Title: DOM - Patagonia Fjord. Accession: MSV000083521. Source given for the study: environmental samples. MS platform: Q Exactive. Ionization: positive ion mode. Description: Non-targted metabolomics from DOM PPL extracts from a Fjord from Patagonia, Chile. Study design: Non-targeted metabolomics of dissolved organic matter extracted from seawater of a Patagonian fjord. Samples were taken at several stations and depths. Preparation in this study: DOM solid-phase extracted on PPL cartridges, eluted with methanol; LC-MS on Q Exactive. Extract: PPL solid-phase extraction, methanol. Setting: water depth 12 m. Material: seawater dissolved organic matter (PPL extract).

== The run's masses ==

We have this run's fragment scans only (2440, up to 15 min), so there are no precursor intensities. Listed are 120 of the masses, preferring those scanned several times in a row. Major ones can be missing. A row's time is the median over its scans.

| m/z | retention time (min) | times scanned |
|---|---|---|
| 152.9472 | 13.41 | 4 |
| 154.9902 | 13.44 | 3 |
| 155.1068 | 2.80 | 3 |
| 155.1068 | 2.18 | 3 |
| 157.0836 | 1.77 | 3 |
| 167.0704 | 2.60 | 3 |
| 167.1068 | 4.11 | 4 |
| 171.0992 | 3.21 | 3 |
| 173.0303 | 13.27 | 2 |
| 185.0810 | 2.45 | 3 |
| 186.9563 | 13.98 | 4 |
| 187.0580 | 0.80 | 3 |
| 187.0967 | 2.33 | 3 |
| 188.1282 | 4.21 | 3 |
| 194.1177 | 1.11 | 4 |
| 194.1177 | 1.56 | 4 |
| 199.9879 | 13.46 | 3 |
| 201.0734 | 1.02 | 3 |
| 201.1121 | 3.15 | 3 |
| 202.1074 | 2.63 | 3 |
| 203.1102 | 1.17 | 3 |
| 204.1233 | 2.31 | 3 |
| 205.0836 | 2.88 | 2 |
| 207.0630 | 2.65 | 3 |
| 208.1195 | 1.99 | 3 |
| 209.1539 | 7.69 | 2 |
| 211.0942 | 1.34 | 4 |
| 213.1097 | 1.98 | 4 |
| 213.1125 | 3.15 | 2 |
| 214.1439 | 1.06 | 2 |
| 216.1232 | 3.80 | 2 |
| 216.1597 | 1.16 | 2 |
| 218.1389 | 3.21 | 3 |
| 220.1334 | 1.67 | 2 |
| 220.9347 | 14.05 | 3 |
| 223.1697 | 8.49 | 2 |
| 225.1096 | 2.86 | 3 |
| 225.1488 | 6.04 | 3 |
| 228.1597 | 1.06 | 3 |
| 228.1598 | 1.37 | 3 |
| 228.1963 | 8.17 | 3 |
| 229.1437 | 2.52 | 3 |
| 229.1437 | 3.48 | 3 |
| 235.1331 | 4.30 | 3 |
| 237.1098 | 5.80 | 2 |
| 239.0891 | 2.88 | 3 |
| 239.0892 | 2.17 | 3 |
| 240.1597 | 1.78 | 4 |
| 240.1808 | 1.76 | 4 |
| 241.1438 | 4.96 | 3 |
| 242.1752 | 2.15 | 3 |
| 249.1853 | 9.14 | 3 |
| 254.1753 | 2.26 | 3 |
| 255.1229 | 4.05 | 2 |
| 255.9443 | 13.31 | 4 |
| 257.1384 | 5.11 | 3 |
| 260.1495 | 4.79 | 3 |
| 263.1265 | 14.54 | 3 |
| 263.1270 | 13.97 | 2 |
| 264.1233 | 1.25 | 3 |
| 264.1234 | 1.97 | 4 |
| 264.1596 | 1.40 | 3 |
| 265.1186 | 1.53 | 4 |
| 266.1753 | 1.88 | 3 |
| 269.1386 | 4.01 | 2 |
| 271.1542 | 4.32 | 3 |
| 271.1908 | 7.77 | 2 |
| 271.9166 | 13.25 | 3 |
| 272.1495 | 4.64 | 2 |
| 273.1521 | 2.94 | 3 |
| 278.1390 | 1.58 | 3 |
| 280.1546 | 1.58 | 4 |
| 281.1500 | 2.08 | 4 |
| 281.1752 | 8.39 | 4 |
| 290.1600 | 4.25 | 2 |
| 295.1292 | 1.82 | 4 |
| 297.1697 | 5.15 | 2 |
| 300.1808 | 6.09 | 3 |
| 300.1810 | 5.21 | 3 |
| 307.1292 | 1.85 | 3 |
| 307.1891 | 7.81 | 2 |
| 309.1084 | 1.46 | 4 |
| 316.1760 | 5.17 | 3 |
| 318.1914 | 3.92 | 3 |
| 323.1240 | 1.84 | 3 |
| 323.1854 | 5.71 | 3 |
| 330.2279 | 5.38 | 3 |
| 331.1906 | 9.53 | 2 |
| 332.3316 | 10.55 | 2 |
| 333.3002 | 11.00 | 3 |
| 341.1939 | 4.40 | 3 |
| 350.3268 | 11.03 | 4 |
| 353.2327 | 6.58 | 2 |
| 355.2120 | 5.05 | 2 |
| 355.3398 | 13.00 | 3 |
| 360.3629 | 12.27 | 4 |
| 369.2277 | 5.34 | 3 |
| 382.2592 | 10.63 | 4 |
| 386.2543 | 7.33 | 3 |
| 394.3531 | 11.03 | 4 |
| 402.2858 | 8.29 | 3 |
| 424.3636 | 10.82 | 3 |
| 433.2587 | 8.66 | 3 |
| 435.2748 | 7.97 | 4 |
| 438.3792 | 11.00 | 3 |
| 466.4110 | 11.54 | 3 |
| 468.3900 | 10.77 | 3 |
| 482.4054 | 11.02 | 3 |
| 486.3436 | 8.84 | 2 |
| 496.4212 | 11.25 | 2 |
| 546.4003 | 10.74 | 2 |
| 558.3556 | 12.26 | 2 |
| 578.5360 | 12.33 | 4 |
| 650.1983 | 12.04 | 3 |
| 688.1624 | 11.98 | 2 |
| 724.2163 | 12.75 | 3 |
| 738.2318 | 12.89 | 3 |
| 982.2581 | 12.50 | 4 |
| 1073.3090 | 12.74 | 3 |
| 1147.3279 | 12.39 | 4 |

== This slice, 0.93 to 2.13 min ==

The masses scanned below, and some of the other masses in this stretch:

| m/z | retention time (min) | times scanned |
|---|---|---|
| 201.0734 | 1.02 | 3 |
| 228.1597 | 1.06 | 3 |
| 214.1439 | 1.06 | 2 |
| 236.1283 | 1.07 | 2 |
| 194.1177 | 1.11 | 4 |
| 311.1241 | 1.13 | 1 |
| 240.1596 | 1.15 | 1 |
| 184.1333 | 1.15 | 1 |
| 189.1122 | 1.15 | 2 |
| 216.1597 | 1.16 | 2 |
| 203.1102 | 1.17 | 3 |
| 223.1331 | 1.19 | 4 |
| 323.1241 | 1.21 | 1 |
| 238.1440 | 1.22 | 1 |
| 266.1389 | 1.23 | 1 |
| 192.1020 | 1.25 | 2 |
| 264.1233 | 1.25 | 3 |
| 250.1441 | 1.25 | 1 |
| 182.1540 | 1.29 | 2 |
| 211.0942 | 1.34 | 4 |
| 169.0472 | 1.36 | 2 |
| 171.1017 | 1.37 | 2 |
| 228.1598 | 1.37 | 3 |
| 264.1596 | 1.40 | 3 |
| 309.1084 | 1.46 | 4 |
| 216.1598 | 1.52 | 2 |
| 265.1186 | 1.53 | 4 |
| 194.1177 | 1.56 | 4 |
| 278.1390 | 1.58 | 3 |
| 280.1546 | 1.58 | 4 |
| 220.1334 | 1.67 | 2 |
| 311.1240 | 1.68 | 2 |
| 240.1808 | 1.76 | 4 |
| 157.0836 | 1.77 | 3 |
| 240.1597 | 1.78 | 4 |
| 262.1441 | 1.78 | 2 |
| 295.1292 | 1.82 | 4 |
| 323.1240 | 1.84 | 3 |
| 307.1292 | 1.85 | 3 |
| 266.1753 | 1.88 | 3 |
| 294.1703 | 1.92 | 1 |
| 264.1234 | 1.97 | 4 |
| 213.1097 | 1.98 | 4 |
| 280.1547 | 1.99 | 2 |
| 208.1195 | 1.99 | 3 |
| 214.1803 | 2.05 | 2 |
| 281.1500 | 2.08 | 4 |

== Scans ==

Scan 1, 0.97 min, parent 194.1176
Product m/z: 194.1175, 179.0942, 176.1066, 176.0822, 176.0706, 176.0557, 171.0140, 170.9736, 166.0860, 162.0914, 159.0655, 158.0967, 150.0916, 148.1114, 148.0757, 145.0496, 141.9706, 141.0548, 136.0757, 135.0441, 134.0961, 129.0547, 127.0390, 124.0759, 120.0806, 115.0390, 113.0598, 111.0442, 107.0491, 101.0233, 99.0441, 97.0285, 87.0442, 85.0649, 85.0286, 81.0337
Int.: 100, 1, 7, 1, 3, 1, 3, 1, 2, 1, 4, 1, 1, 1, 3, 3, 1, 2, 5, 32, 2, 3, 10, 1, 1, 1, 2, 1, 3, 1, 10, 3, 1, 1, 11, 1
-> Ion formula C11H16NO2+; adduct and structure open. Confidence 1.00.
Peaks: 194.1175 precursor; 176.1066 C11H14NO+ (loss of H2O); 166.0860 C9H12NO2+ (loss of C2H4); 162.0914 C10H12NO+ (loss of CH4O); 148.0757 C9H10NO+ (loss of C2H6O); 136.0757 C8H10NO+ (loss of C3H6O); 135.0441 C8H7O2+ (loss of C3H9N); 134.0961 C9H12N+ (loss of C2H4O2); 113.0598 C6H9O2+ (loss of C5H7N); 107.0491 C7H7O+ (loss of C4H9NO); 99.0441 C5H7O2+ (loss of C6H9N); 97.0285 C5H5O2+ (loss of C6H11N); 85.0286 C4H5O2+

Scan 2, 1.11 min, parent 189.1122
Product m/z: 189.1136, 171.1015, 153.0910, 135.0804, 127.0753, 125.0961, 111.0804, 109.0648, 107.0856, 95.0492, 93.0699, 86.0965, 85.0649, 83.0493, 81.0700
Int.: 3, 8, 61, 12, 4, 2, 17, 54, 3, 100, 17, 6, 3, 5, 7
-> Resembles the [M+H]+ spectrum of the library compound (CC=CC(CC(=O)O)CC(=O)O, m/z 173.0808); the precursor differs by +CH4. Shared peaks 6, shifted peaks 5. That gives C9H16O4 ([M+H]+). Treat the relationship as a lead only.
Peaks: 189.1136 precursor; 171.1015 C9H15O3+ (loss of H2O); 153.0910 C9H13O2+ (loss of 2 H2O); 127.0753 C7H11O2+ (loss of C2H6O2); 125.0961 C8H13O+ (loss of CH2O2 + H2O); 111.0804 C7H11O+ (loss of C2H6O3); 109.0648 C7H9O+; 107.0856 C8H11+; 95.0492 C6H7O+; 93.0699 C7H9+; 85.0649 C5H9O+; 81.0700 C6H9+

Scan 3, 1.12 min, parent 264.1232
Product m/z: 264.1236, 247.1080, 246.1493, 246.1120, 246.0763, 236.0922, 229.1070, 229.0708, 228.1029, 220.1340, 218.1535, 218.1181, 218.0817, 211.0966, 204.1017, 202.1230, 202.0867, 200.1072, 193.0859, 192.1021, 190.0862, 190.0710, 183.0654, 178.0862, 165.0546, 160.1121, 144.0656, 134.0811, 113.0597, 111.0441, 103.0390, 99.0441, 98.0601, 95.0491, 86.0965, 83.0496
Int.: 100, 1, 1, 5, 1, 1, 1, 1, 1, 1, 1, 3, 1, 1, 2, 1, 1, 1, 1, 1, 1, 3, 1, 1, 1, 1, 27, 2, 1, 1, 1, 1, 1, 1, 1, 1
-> Ion formula C14H18NO4+; adduct and structure open. Confidence 1.00.
Peaks: 264.1236 precursor; 246.1120 C14H16NO3+ (loss of H2O); 218.1181 C13H16NO2+ (loss of CH2O2); 204.1017 C12H14NO2+ (loss of C2H4O2); 202.1230 C13H16NO+ (loss of CH2O3); 200.1072 C13H14NO+ (loss of CH2O2 + H2O); 144.0656 C6H10NO3+; 134.0811 C5H12NO3+; 99.0441 C5H7O2+

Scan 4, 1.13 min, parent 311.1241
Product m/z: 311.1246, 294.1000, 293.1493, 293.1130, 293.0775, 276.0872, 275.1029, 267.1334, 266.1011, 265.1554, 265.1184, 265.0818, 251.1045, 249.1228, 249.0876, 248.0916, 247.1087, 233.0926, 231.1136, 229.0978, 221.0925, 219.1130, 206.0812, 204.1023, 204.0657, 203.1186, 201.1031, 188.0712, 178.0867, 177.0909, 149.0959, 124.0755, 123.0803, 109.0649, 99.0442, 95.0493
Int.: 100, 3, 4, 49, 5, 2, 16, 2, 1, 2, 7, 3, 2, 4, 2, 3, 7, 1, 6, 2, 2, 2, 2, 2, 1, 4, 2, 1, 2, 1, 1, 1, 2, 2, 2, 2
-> Ion C14H19N2O6+, likely [M+H]+ of C14H18N2O6; structure open. Confidence 0.89.
Structure candidates for C14H18N2O6 [M+H]+, most likely first: 0.14 O=C(O)CCCNC1=CC(=O)C(NCCCC(=O)O)=CC1=O; 0.06 O=C(O)CCCCNC=CC1=CC(C(=O)O)=NC(C(=O)O)C1 (in silico); 0.80 not listed
Peaks: 311.1246 precursor; 293.1130 C14H17N2O5+ (loss of H2O); 276.0872 C14H14NO5+ (loss of H2O + NH3); 275.1029 C14H15N2O4+ (loss of 2 H2O); 265.1184 C13H17N2O4+ (loss of CH2O2); 265.0818 C12H13N2O5+ (loss of C2H6O); 249.1228 C13H17N2O3+ (loss of CH2O3); 249.0876 C12H13N2O4+ (loss of C2H6O2); 248.0916 C13H14NO4+ (loss of CH5NO2); 247.1087 C13H15N2O3+ (loss of CH2O2 + H2O); 231.1136 C13H15N2O2+ (loss of CH4O4); 229.0978 C13H13N2O2+; 204.1023 C12H14NO2+; 203.1186 C12H15N2O+

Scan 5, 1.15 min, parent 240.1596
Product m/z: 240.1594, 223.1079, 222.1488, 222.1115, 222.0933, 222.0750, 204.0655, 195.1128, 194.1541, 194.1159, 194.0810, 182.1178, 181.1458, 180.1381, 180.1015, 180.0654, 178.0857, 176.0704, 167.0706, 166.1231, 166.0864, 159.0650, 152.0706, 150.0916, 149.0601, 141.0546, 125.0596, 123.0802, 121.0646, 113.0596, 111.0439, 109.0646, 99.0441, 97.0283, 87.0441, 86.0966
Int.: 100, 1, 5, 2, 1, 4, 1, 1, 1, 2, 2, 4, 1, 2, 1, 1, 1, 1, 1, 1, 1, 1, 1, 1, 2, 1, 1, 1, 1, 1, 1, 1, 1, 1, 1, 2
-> Ion formula C13H22NO3+; adduct and structure open. Confidence 0.99.
Peaks: 240.1594 precursor; 222.1488 C13H20NO2+ (loss of H2O); 194.1541 C12H20NO+ (loss of CH2O2); 182.1178 C10H16NO2+ (loss of C3H6O); 180.1381 C11H18NO+ (loss of C2H4O2); 180.1015 C10H14NO2+ (loss of C3H8O); 178.0857 C10H12NO2+; 167.0706 C9H11O3+ (loss of C4H11N); 166.1231 C10H16NO+ (loss of C3H6O2); 166.0864 C9H12NO2+ (loss of C4H10O); 152.0706 C8H10NO2+ (loss of C5H12O); 150.0916 C9H12NO+ (loss of C4H10O2); 141.0546 C7H9O3+ (loss of C6H13N); 125.0596 C7H9O2+; 121.0646 C8H9O+; 113.0596 C6H9O2+; 111.0439 C6H7O2+; 109.0646 C7H9O+; 99.0441 C5H7O2+; 97.0283 C5H5O2+; 87.0441 C4H7O2+; 86.0966 C5H12N+

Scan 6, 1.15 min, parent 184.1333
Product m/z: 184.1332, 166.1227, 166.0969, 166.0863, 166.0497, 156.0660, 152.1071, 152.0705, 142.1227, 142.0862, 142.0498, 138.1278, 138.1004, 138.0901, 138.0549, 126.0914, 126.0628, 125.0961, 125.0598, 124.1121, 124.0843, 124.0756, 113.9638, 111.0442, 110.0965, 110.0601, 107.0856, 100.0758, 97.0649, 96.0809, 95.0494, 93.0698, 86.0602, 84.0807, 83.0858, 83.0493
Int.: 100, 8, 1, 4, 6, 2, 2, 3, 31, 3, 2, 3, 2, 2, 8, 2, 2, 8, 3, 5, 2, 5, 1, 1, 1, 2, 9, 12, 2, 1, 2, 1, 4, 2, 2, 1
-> Ion formula C10H18NO2+; adduct and structure open. Confidence 0.99.
Peaks: 184.1332 precursor; 166.1227 C10H16NO+ (loss of H2O); 152.1071 C9H14NO+ (loss of CH4O); 142.1227 C8H16NO+ (loss of C2H2O); 142.0862 C7H12NO2+ (loss of C3H6); 138.1278 C9H16N+ (loss of CH2O2); 126.0914 C7H12NO+ (loss of C3H6O); 125.0961 C8H13O+ (loss of C2H5NO); 125.0598 C7H9O2+ (loss of C3H9N); 124.1121 C8H14N+ (loss of C2H4O2); 124.0756 C7H10NO+ (loss of C3H8O); 111.0442 C6H7O2+ (loss of C4H11N); 110.0965 C7H12N+ (loss of C3H6O2); 110.0601 C6H8NO+ (loss of C4H10O); 107.0856 C8H11+ (loss of C2H7NO2); 100.0758 C5H10NO+ (loss of C5H8O); 97.0649 C6H9O+ (loss of C4H9NO); 96.0809 C6H10N+ (loss of C4H8O2); 95.0494 C6H7O+ (loss of C4H11NO); 93.0698 C7H9+ (loss of C3H9NO2); 86.0602 C4H8NO+ (loss of C6H10O); 84.0807 C5H10N+; 83.0858 C6H11+; 83.0493 C5H7O+

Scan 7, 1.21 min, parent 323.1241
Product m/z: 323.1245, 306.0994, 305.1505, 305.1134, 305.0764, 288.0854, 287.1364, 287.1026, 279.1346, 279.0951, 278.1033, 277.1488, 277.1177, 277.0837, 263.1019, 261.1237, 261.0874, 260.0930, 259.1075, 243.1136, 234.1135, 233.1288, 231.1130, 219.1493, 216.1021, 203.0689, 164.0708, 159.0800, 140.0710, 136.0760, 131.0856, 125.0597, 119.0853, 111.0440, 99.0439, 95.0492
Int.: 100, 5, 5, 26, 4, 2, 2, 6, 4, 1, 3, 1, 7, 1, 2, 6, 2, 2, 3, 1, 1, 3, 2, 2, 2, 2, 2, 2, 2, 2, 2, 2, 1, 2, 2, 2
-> Ion formula C15H19N2O6+; adduct and structure open. Confidence 0.99.
Peaks: 323.1245 precursor; 305.1134 C15H17N2O5+ (loss of H2O); 287.1026 C15H15N2O4+ (loss of 2 H2O); 279.1346 C14H19N2O4+ (loss of CO2); 278.1033 C14H16NO5+ (loss of CH3NO); 277.1177 C14H17N2O4+ (loss of CH2O2); 263.1019 C13H15N2O4+ (loss of C2H4O2); 261.1237 C14H17N2O3+ (loss of CH2O3); 261.0874 C13H13N2O4+ (loss of C2H6O2); 259.1075 C14H15N2O3+ (loss of CH2O2 + H2O); 243.1136 C14H15N2O2+ (loss of CH4O4); 234.1135 C13H16NO3+ (loss of C2H3NO3); 233.1288 C13H17N2O2+ (loss of C2H2O4); 231.1130 C13H15N2O2+ (loss of C2H4O4); 216.1021 C13H14NO2+; 164.0708 C9H10NO2+; 159.0800 C11H11O+; 140.0710 C7H10NO2+; 136.0760 C8H10NO+; 131.0856 C10H11+; 125.0597 C7H9O2+; 119.0853 C9H11+; 111.0440 C6H7O2+; 99.0439 C5H7O2+; 95.0492 C6H7O+

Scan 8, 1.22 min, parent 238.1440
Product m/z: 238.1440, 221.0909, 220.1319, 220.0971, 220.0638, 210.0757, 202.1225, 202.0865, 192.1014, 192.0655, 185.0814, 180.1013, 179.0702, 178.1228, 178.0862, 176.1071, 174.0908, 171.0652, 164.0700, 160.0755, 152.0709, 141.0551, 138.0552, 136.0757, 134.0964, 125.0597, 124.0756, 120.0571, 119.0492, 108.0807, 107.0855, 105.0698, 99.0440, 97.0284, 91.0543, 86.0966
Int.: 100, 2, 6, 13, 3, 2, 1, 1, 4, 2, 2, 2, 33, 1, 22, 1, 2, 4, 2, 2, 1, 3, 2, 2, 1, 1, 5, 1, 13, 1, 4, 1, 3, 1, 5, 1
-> Ion formula C13H20NO3+; adduct and structure open. Confidence 1.00.
Peaks: 238.1440 precursor; 202.1225 C13H16NO+ (loss of 2 H2O); 192.1014 C11H14NO2+ (loss of C2H6O); 180.1013 C10H14NO2+ (loss of C3H6O); 179.0702 C10H11O3+ (loss of C3H9N); 178.1228 C11H16NO+ (loss of C2H4O2); 178.0862 C10H12NO2+ (loss of C3H8O); 174.0908 C11H12NO+; 164.0700 C9H10NO2+ (loss of C4H10O); 160.0755 C10H10NO+; 141.0551 C7H9O3+ (loss of C6H11N); 138.0552 C7H8NO2+; 136.0757 C8H10NO+; 125.0597 C7H9O2+; 124.0756 C7H10NO+; 119.0492 C8H7O+; 107.0855 C8H11+; 105.0698 C8H9+; 99.0440 C5H7O2+; 91.0543 C7H7+; 86.0966 C5H12N+

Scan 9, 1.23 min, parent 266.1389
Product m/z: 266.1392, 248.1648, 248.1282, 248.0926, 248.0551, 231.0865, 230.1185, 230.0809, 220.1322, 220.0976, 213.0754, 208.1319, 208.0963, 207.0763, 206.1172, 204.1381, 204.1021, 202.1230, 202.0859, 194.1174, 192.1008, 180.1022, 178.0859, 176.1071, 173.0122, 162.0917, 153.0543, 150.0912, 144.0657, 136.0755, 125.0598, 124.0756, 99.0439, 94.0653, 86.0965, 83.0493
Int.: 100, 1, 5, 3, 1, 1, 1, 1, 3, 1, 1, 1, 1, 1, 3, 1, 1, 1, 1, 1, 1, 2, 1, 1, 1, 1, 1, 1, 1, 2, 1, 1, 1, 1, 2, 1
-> Ion formula C14H20NO4+; adduct and structure open. Confidence 0.99.
Peaks: 266.1392 precursor; 248.1282 C14H18NO3+ (loss of H2O); 230.1185 C14H16NO2+ (loss of 2 H2O); 220.0976 C12H14NO3+ (loss of C2H6O); 208.0963 C11H14NO3+ (loss of C3H6O); 206.1172 C12H16NO2+ (loss of C2H4O2); 204.1381 C13H18NO+ (loss of CH2O3); 204.1021 C12H14NO2+ (loss of C2H6O2); 202.1230 C13H16NO+ (loss of CH2O2 + H2O); 202.0859 C12H12NO2+; 194.1174 C11H16NO2+ (loss of C3H4O2); 180.1022 C10H14NO2+ (loss of C4H6O2); 178.0859 C10H12NO2+ (loss of C4H8O2); 176.1071 C11H14NO+ (loss of C3H6O3); 162.0917 C10H12NO+; 153.0543 C8H9O3+; 150.0912 C9H12NO+; 144.0657 C6H10NO3+; 136.0755 C8H10NO+; 125.0598 C7H9O2+; 124.0756 C7H10NO+; 99.0439 C5H7O2+; 94.0653 C6H8N+; 86.0965 C5H12N+; 83.0493 C5H7O+

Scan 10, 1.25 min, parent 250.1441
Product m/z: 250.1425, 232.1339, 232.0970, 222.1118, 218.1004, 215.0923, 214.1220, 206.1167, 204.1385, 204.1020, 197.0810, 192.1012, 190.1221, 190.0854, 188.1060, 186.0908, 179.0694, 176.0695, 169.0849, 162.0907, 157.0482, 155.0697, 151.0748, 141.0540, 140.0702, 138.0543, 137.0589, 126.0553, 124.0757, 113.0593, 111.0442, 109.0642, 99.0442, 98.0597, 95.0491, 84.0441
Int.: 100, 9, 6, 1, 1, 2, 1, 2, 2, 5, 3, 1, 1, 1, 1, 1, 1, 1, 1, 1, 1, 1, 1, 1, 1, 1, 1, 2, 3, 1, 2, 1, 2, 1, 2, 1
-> Ion formula C14H20NO3+; adduct and structure open. Confidence 1.00.
Peaks: 250.1425 precursor; 232.1339 C14H18NO2+ (loss of H2O); 222.1118 C12H16NO3+ (loss of C2H4); 214.1220 C14H16NO+ (loss of 2 H2O); 206.1167 C12H16NO2+ (loss of C2H4O); 204.1385 C13H18NO+ (loss of CH2O2); 204.1020 C12H14NO2+ (loss of C2H6O); 192.1012 C11H14NO2+ (loss of C3H6O); 190.1221 C12H16NO+ (loss of C2H4O2); 190.0854 C11H12NO2+ (loss of C3H8O); 186.0908 C12H12NO+; 179.0694 C10H11O3+ (loss of C4H9N); 162.0907 C10H12NO+ (loss of C4H8O2); 155.0697 C8H11O3+ (loss of C6H9N); 151.0748 C9H11O2+ (loss of C5H9NO); 141.0540 C7H9O3+; 140.0702 C7H10NO2+; 138.0543 C7H8NO2+; 137.0589 C8H9O2+; 126.0553 C6H8NO2+; 124.0757 C7H10NO+; 113.0593 C6H9O2+; 111.0442 C6H7O2+; 109.0642 C7H9O+; 99.0442 C5H7O2+; 98.0597 C5H8NO+; 95.0491 C6H7O+; 84.0441 C4H6NO+

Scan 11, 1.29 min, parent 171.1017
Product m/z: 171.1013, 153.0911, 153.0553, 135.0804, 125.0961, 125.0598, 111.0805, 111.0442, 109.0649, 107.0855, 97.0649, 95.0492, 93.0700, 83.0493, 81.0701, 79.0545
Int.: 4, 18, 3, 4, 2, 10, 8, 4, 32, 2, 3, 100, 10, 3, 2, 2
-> Ion formula C9H15O3+; adduct and structure open. Confidence 1.00.
Peaks: 171.1013 precursor; 153.0911 C9H13O2+ (loss of H2O); 125.0598 C7H9O2+ (loss of C2H6O); 111.0805 C7H11O+ (loss of C2H4O2); 111.0442 C6H7O2+ (loss of C3H8O); 109.0649 C7H9O+ (loss of C2H6O2); 95.0492 C6H7O+ (loss of C3H8O2); 93.0700 C7H9+ (loss of C2H6O3)

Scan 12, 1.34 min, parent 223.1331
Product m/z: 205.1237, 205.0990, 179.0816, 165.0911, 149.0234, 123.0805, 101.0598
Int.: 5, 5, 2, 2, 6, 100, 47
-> Ion C13H19O3+, likely [M+H]+ of C13H18O3; structure open. Confidence 0.98.
Peaks: 101.0598 C5H9O2+

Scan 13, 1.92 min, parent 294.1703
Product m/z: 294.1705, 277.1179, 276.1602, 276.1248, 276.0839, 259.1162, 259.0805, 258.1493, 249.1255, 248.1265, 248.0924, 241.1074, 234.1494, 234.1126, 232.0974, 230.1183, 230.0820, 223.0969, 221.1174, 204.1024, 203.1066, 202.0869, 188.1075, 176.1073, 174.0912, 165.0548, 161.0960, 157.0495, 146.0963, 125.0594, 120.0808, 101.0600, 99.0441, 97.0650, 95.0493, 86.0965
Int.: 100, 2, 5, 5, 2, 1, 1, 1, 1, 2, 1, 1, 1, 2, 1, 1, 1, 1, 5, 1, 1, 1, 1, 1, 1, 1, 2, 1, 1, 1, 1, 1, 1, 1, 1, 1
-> Best ion formula, uncertain: C16H24NO4+. Confidence 0.89.
Peaks: 294.1705 precursor; 276.1602 C16H22NO3+ (loss of H2O); 258.1493 C16H20NO2+ (loss of 2 H2O); 234.1494 C14H20NO2+ (loss of C2H4O2); 234.1126 C13H16NO3+ (loss of C3H8O); 232.0974 C13H14NO3+; 230.1183 C14H16NO2+; 223.0969 C12H15O4+ (loss of C4H9N); 221.1174 C13H17O3+ (loss of C3H7NO); 204.1024 C12H14NO2+ (loss of C4H10O2); 203.1066 C13H15O2+ (loss of C3H9NO2); 188.1075 C12H14NO+; 176.1073 C11H14NO+; 174.0912 C11H12NO+; 165.0548 C9H9O3+; 161.0960 C11H13O+; 157.0495 C7H9O4+; 146.0963 C10H12N+; 125.0594 C7H9O2+; 120.0808 C8H10N+; 101.0600 C5H9O2+; 99.0441 C5H7O2+; 97.0650 C6H9O+; 95.0493 C6H7O+; 86.0965 C5H12N+

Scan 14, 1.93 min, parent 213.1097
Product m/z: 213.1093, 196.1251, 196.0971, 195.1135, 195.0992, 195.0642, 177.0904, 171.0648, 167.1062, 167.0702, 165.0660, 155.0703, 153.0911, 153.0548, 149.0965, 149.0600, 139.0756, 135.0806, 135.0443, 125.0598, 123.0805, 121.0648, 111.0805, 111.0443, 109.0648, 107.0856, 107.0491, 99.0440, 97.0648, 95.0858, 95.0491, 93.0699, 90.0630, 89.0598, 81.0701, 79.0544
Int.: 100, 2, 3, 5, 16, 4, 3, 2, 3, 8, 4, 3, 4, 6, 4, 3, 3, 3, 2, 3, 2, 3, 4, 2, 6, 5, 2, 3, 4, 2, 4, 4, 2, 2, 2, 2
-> Mass differences fit H2O to 195.0992. Small ions: 155.0703 C8H11O3+, 153.0548 C8H9O3+, 139.0756 C8H11O2+, 89.0598 C4H9O2+. Formula: undetermined. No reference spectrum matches.

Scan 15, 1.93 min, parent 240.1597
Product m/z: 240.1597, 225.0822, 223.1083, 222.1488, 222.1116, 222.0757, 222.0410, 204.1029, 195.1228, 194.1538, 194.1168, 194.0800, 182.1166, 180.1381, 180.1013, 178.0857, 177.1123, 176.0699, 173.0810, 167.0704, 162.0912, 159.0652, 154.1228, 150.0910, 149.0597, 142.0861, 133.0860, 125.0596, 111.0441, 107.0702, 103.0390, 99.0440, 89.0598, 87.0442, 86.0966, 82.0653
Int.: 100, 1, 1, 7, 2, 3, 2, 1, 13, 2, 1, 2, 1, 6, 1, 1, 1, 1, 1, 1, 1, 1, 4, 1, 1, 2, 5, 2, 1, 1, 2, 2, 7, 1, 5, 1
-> Ion C13H22NO3+, likely [M+H]+ of C13H21NO3; structure open. Confidence 0.76.
Peaks: 240.1597 precursor; 222.1488 C13H20NO2+ (loss of H2O); 194.1538 C12H20NO+ (loss of CH2O2); 194.1168 C11H16NO2+ (loss of C2H6O); 180.1381 C11H18NO+ (loss of C2H4O2); 180.1013 C10H14NO2+ (loss of C3H8O); 178.0857 C10H12NO2+; 167.0704 C9H11O3+ (loss of C4H11N); 162.0912 C10H12NO+; 154.1228 C9H16NO+ (loss of C4H6O2); 150.0910 C9H12NO+ (loss of C4H10O2); 142.0861 C7H12NO2+ (loss of C6H10O); 125.0596 C7H9O2+; 111.0441 C6H7O2+; 107.0702 C4H11O3+; 103.0390 C4H7O3+; 99.0440 C5H7O2+; 87.0442 C4H7O2+; 86.0966 C5H12N+; 82.0653 C5H8N+

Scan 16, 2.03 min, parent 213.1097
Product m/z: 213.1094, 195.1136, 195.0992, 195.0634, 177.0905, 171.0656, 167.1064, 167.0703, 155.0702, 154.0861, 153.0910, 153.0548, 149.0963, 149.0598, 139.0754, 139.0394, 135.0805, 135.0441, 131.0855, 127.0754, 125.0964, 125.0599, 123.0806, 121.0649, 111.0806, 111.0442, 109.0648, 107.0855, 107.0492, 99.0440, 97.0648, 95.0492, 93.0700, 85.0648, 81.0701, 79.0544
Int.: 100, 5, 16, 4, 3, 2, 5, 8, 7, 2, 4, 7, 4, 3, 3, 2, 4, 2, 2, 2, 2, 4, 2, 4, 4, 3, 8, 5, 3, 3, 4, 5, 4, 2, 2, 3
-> Mass differences fit H2O to 195.0992. Small ions: 155.0702 C8H11O3+, 154.0861 C8H12NO2+, 153.0548 C8H9O3+, 139.0754 C8H11O2+, 139.0394 C7H7O3+, 85.0648 C5H9O+. Formula: undetermined. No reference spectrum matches.

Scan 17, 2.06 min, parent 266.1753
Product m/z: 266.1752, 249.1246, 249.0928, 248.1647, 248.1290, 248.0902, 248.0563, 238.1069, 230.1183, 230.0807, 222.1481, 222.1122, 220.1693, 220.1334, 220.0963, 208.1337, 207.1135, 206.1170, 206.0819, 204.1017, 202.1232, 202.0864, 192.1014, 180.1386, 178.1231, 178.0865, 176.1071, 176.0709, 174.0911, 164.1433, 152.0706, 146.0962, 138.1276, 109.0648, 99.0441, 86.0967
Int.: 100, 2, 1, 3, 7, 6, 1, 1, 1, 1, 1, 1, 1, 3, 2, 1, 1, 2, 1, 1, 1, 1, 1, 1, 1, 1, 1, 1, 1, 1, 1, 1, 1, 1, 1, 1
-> Best ion formula, uncertain: C15H24NO3+.

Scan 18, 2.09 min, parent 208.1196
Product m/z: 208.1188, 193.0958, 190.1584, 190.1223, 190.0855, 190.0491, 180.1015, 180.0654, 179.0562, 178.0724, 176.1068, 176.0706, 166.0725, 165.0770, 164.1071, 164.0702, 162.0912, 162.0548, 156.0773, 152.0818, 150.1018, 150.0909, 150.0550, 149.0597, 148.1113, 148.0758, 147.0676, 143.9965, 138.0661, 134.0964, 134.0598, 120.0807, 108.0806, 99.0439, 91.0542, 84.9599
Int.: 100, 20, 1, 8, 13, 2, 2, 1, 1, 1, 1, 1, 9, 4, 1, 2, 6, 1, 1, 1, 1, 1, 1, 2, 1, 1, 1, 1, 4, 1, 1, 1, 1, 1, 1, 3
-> Best ion formula, uncertain: C9H14N5O+. Confidence 0.88.
Structure candidates for C9H13N5O [M+H]+, most likely first: 0.09 2-(dimethylamino)-3,7-dimethylpurin-6-one, CN(C)c1nc(=O)c2c(ncn2C)n1C; 0.06 2-(dimethylamino)-1,9-dimethylpurin-6-one, CN(C)c1nc2c(ncn2C)c(=O)n1C; 0.85 not listed
Peaks: 208.1188 precursor; 193.0958 C8H11N5O+•; 190.0855 C9H10N4O+•; 180.1015 C8H12N4O+•; 166.0725 C6H8N5O+ (loss of C3H6); 165.0770 C7H9N4O+ (loss of C2H5N); 152.0818 C7H10N3O+ (loss of C2H4N2); 150.1018 C8H12N3+ (loss of CH2N2O); 138.0661 C6H8N3O+ (loss of C3H6N2); 108.0806 C7H10N+

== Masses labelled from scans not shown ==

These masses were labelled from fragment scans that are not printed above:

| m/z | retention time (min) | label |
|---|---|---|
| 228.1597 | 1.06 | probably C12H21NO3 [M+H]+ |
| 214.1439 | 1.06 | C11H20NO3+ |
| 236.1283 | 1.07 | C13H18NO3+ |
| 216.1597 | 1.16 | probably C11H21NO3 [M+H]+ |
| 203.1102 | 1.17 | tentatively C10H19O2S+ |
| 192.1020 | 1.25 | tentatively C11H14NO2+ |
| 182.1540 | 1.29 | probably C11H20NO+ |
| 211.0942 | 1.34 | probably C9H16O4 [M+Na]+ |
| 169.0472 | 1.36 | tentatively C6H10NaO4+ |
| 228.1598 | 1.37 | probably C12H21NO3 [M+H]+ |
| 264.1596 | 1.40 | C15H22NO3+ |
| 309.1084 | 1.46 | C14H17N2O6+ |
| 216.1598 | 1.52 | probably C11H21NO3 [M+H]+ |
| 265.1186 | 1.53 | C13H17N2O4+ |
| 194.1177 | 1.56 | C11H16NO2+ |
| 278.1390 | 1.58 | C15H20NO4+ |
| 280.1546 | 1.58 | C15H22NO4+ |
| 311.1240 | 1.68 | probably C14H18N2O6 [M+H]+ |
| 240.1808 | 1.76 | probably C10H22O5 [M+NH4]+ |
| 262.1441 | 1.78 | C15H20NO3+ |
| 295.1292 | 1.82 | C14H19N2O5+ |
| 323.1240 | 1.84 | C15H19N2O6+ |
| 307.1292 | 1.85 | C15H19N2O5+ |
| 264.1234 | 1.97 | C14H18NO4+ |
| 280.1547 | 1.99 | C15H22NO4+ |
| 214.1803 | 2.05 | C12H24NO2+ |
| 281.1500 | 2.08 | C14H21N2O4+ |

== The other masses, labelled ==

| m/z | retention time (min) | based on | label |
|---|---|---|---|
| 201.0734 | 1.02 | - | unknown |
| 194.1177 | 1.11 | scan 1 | C11H16NO2+ |
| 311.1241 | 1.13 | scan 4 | probably C14H18N2O6 [M+H]+ |
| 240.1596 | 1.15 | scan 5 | C13H22NO3+ |
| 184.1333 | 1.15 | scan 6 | C10H18NO2+ |
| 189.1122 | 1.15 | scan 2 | probably C9H16O4 [M+H]+ |
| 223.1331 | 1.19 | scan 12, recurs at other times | probably C13H18O3 [M+H]+ (perhaps background, or a peak's tail) |
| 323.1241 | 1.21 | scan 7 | C15H19N2O6+ |
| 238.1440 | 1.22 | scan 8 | C13H20NO3+ |
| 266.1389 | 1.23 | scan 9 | C14H20NO4+ |
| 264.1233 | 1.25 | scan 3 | C14H18NO4+ |
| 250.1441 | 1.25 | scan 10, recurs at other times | C14H20NO3+ (perhaps background, or a peak's tail) |
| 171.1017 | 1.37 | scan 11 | C9H15O3+ |
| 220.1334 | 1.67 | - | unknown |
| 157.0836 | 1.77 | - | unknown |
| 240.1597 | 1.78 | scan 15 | probably C13H21NO3 [M+H]+ |
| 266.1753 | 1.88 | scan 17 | tentatively C15H24NO3+ |
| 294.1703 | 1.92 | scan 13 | tentatively C16H24NO4+ |
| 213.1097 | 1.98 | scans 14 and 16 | unknown |
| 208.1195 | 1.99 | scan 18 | tentatively C9H14N5O+ |